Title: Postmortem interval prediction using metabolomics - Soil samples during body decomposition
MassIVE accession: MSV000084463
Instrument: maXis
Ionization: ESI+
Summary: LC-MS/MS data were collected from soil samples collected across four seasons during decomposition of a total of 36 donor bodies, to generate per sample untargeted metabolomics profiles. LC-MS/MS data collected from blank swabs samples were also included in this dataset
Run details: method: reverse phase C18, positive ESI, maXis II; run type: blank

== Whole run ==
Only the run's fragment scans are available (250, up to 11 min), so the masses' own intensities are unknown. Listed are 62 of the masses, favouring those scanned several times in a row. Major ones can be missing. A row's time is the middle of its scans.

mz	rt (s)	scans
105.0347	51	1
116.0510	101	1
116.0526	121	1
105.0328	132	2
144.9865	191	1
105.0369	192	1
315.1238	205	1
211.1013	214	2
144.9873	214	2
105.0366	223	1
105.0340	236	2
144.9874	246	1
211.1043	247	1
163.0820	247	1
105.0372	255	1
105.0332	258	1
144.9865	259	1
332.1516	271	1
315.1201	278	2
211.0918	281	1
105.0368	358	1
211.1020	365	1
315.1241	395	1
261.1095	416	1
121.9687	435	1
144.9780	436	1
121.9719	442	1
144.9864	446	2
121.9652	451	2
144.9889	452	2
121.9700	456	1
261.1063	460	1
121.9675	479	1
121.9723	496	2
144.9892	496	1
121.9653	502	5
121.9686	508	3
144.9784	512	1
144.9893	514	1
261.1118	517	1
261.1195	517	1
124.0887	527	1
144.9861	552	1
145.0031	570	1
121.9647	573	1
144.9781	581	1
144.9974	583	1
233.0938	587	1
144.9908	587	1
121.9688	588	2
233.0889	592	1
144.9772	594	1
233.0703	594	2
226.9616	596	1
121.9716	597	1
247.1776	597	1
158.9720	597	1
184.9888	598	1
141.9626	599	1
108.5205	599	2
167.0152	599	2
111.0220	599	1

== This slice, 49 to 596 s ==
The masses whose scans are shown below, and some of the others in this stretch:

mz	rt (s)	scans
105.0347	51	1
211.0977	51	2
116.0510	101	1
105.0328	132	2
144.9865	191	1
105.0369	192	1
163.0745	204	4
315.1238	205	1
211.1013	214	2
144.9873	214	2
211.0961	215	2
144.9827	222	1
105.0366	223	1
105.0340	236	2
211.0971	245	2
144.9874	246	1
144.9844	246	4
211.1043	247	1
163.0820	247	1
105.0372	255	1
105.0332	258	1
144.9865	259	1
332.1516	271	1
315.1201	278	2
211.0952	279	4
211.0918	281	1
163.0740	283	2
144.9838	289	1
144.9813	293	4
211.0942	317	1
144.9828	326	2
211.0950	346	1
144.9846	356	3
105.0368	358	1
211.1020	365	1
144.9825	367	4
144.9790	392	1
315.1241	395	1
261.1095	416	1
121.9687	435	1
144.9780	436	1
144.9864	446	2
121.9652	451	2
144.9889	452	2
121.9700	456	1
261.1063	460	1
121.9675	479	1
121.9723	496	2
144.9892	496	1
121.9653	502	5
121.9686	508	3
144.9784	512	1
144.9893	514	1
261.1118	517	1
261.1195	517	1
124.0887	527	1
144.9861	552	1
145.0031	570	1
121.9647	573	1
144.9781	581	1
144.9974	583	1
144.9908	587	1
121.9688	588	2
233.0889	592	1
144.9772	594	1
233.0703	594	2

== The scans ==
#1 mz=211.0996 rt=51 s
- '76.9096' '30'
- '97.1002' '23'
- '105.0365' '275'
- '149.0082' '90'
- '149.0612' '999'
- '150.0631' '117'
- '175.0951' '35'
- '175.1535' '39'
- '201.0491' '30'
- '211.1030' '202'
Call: Tentative formulas, best first: C8H19O4S+, score 0.49.

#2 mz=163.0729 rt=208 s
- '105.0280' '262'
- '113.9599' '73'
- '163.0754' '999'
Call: Ion formula C10H11O2+; adduct and structure open. This scan alone may not settle the call.

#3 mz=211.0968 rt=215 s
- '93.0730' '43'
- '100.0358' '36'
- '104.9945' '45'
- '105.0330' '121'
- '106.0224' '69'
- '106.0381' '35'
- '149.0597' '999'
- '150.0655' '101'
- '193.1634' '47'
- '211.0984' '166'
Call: Likely 2-(2-Hydroxyethoxy)ethyl benzoate, O=C(OCCOCCO)c1ccccc1 (C11H14O4, [M+H]+). Class: Benzene and substituted derivatives. This scan alone may not settle the call.
Assigned peaks:
  211.0984 C11H15O4+ precursor
  149.0597 C9H9O2+ loss of C2H6O2
  105.0330 C7H5O+ benzoyl
Ranked candidates for C11H14O4 [M+H]+:
  2-(2-Hydroxyethoxy)ethyl benzoate, O=C(OCCOCCO)c1ccccc1: 77%
  none of these: 23%

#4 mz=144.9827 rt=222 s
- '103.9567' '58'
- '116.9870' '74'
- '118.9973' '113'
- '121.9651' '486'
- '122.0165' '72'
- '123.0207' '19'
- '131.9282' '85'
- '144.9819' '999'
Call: Ion formula probably C5H2N2NaS+.

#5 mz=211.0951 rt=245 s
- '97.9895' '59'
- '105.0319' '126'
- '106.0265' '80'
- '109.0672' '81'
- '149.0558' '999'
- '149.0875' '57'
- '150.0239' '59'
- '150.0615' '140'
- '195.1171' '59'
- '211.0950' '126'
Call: Ion formula C11H15O4+; adduct and structure open. This scan alone may not settle the call. Much of the strong signal is not assigned to this ion.

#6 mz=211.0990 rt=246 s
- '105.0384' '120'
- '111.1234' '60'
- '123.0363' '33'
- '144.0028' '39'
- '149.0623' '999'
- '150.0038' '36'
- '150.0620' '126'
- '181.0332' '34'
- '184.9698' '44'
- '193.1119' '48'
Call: Tentative formulas, best first: C8H19O4S+, score 0.25.

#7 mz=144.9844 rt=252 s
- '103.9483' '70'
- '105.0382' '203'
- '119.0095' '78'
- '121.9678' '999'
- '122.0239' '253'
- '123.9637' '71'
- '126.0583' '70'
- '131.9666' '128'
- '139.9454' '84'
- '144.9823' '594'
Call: Likely inorganic or metal-containing ion.

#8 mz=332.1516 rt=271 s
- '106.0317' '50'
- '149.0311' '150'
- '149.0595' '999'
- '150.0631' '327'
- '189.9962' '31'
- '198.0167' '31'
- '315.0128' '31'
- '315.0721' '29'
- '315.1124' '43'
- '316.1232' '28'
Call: Ion C18H22NO5+, likely [M+NH4]+ of C18H18O5; structure open.
Assigned peaks:
  149.0595 C9H9O2+
Ranked candidates for C18H18O5 [M+NH4]+:
  Diethylene glycol dibenzoate, O=C(OCCOCCOC(=O)c1ccccc1)c1ccccc1: 39%
  none of these: 61%

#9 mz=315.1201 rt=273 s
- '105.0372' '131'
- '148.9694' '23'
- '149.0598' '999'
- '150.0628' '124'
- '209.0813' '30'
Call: Likely Diethylene glycol dibenzoate, O=C(OCCOCCOC(=O)c1ccccc1)c1ccccc1 (C18H18O5, [M+H]+). This scan alone may not settle the call.
Assigned peaks:
  149.0598 C9H9O2+
Ranked candidates for C18H18O5 [M+H]+:
  Diethylene glycol dibenzoate, O=C(OCCOCCOC(=O)c1ccccc1)c1ccccc1: 82%
  none of these: 18%

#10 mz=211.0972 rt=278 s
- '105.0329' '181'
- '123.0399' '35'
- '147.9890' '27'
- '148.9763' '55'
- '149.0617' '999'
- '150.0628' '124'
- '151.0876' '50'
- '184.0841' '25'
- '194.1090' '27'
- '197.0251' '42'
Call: Ion formula C11H15O4+; adduct and structure open. This scan alone may not settle the call. Much of the strong signal is not assigned to this ion.

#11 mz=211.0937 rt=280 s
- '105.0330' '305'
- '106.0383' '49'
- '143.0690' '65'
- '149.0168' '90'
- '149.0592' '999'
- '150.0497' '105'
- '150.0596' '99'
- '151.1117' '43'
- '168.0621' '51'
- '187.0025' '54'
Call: Likely 2-(2-Hydroxyethoxy)ethyl benzoate, O=C(OCCOCCO)c1ccccc1 (C11H14O4, [M+H]+). Class: Benzene and substituted derivatives. This scan alone may not settle the call.
Assigned peaks:
  149.0592 C9H9O2+ loss of C2H6O2
  143.0690 C7H11O3+ loss of C4H4O
  105.0330 C7H5O+ benzoyl
Ranked candidates for C11H14O4 [M+H]+:
  2-(2-Hydroxyethoxy)ethyl benzoate, O=C(OCCOCCO)c1ccccc1: 74%
  none of these: 26%

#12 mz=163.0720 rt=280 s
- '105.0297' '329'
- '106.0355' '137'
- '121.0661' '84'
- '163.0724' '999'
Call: Ion formula probably C8H12NaO2+.
Assigned peaks:
  163.0724 C8H12NaO2+ precursor
  121.0661 C8H9O+
  105.0297 C5H6NaO+ loss of C3H6O
Ranked candidates for C8H12O2 [M+Na]+:
  1-[(2S,3S)-3-methyloxiran-2-yl]pent-1-en-3-one, CCC(=O)C=CC1OC1C: 14%
  none of these: 86%

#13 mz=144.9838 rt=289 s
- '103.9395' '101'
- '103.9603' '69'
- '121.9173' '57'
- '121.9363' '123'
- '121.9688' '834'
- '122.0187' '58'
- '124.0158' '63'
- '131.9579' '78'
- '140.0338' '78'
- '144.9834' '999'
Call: Likely chromium adduct ion: CrC2H7NO3+.

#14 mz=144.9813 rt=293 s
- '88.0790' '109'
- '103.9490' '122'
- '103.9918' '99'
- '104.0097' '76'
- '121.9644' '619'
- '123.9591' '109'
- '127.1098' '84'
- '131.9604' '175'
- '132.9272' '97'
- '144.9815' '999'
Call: Ion formula probably C5H2N2NaS+. This scan alone may not settle the call.

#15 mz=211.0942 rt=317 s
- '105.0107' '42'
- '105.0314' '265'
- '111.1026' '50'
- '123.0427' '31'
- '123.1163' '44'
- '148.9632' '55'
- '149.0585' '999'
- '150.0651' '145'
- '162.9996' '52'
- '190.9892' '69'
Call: Likely 2-(2-Hydroxyethoxy)ethyl benzoate, O=C(OCCOCCO)c1ccccc1 (C11H14O4, [M+H]+). Class: Benzene and substituted derivatives. This scan alone may not settle the call.
Assigned peaks:
  149.0585 C9H9O2+ loss of C2H6O2
  123.1163 C9H15+ loss of C2O4
Ranked candidates for C11H14O4 [M+H]+:
  2-(2-Hydroxyethoxy)ethyl benzoate, O=C(OCCOCCO)c1ccccc1: 77%
  none of these: 23%

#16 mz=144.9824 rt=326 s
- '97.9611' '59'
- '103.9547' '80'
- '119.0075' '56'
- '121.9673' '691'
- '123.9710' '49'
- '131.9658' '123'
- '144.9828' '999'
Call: Ion formula C5H2N2NaS+; adduct and structure open. This scan alone may not settle the call.

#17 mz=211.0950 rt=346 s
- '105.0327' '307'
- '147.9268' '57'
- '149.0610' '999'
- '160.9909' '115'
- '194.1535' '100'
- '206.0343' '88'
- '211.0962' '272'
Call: Likely 2-(2-Hydroxyethoxy)ethyl benzoate, O=C(OCCOCCO)c1ccccc1 (C11H14O4, [M+H]+).
Assigned peaks:
  211.0962 C11H15O4+ precursor
  149.0610 C9H9O2+ loss of C2H6O2
  105.0327 C7H5O+ benzoyl
Ranked candidates for C11H14O4 [M+H]+:
  2-(2-Hydroxyethoxy)ethyl benzoate, O=C(OCCOCCO)c1ccccc1: 70%
  none of these: 30%

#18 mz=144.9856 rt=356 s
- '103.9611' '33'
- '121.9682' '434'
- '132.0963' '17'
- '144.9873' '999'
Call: Likely inorganic or metal-containing ion. This scan alone may not settle the call.

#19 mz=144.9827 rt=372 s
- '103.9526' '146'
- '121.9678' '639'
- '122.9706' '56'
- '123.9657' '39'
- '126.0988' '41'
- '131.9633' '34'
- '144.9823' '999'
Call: Ion formula probably C5H2N2NaS+. This scan alone may not settle the call.

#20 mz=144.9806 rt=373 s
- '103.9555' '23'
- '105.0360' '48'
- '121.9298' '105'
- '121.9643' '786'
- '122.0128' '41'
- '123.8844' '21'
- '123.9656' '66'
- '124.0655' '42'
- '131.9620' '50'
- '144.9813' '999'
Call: Likely inorganic or metal-containing ion.

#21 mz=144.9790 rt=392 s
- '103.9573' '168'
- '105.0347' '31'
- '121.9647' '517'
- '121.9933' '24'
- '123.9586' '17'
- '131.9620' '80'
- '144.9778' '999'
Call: Likely inorganic or metal-containing ion.

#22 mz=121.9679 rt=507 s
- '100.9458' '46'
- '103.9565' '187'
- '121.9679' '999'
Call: Likely inorganic or metal-containing ion.

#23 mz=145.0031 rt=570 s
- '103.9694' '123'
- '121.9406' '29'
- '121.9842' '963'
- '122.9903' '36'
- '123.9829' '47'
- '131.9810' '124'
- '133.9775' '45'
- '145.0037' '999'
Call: Likely inorganic or metal-containing ion.

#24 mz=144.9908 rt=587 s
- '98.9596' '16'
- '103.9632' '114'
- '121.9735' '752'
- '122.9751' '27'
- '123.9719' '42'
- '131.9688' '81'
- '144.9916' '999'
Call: Likely inorganic or metal-containing ion.

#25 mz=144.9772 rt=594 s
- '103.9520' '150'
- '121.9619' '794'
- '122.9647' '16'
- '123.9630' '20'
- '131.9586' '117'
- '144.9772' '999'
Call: Likely inorganic or metal-containing ion. This scan alone may not settle the call.

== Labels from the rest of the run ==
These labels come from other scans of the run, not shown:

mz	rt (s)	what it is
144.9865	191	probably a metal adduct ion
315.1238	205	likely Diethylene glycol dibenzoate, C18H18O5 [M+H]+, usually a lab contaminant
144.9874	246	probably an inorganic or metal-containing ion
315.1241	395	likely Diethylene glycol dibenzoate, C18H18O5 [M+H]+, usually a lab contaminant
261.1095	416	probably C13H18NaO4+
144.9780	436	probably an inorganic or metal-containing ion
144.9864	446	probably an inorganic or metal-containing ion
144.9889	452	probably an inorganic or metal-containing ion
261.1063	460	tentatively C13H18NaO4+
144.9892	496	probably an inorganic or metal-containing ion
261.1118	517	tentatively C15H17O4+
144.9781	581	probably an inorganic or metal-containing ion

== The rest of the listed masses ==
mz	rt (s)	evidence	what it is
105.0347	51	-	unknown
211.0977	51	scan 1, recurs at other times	unknown (perhaps background, or a peak's tail)
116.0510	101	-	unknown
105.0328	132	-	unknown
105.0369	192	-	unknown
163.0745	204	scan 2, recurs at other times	probably C10H11O2+ (perhaps background, or a peak's tail)
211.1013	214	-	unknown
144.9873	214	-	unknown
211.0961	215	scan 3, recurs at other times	likely 2-(2-Hydroxyethoxy)ethyl benzoate, C11H14O4 [M+H]+, usually a lab contaminant (perhaps background, or a peak's tail)
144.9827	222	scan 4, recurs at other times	tentatively C5H2N2NaS+ (perhaps background, or a peak's tail)
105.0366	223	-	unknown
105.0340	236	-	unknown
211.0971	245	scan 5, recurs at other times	probably C11H15O4+ (the spectrum may be mixed) (perhaps background, or a peak's tail)
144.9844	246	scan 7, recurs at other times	probably an inorganic or metal-containing ion (perhaps background, or a peak's tail)
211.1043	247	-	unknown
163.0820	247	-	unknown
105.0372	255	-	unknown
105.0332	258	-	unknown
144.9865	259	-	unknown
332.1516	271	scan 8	probably C18H18O5 [M+NH4]+
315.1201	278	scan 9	likely Diethylene glycol dibenzoate, C18H18O5 [M+H]+, usually a lab contaminant
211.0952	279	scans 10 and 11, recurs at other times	likely 2-(2-Hydroxyethoxy)ethyl benzoate, C11H14O4 [M+H]+, usually a lab contaminant (perhaps background, or a peak's tail)
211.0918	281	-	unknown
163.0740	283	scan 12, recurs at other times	tentatively C8H12NaO2+ (perhaps background, or a peak's tail)
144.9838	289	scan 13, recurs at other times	probably a chromium adduct ion (perhaps background, or a peak's tail)
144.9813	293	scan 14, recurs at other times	tentatively C5H2N2NaS+ (perhaps background, or a peak's tail)
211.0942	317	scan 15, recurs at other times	likely 2-(2-Hydroxyethoxy)ethyl benzoate, C11H14O4 [M+H]+, usually a lab contaminant (perhaps background, or a peak's tail)
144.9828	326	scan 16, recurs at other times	probably C5H2N2NaS+ (perhaps background, or a peak's tail)
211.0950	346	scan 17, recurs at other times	likely 2-(2-Hydroxyethoxy)ethyl benzoate, C11H14O4 [M+H]+, usually a lab contaminant (perhaps background, or a peak's tail)
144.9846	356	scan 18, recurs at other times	probably an inorganic or metal-containing ion (perhaps background, or a peak's tail)
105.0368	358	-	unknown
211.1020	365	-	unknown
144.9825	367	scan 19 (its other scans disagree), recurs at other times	tentatively C5H2N2NaS+ (perhaps background, or a peak's tail)
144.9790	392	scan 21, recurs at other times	probably an inorganic or metal-containing ion (perhaps background, or a peak's tail)
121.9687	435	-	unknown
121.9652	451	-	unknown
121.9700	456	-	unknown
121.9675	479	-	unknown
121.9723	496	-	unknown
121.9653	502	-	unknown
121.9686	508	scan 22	probably an inorganic or metal-containing ion
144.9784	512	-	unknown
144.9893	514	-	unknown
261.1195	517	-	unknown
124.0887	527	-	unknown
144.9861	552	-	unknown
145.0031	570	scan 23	probably an inorganic or metal-containing ion
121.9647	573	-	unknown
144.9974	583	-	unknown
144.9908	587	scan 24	probably an inorganic or metal-containing ion
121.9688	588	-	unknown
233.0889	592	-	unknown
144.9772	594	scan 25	probably an inorganic or metal-containing ion
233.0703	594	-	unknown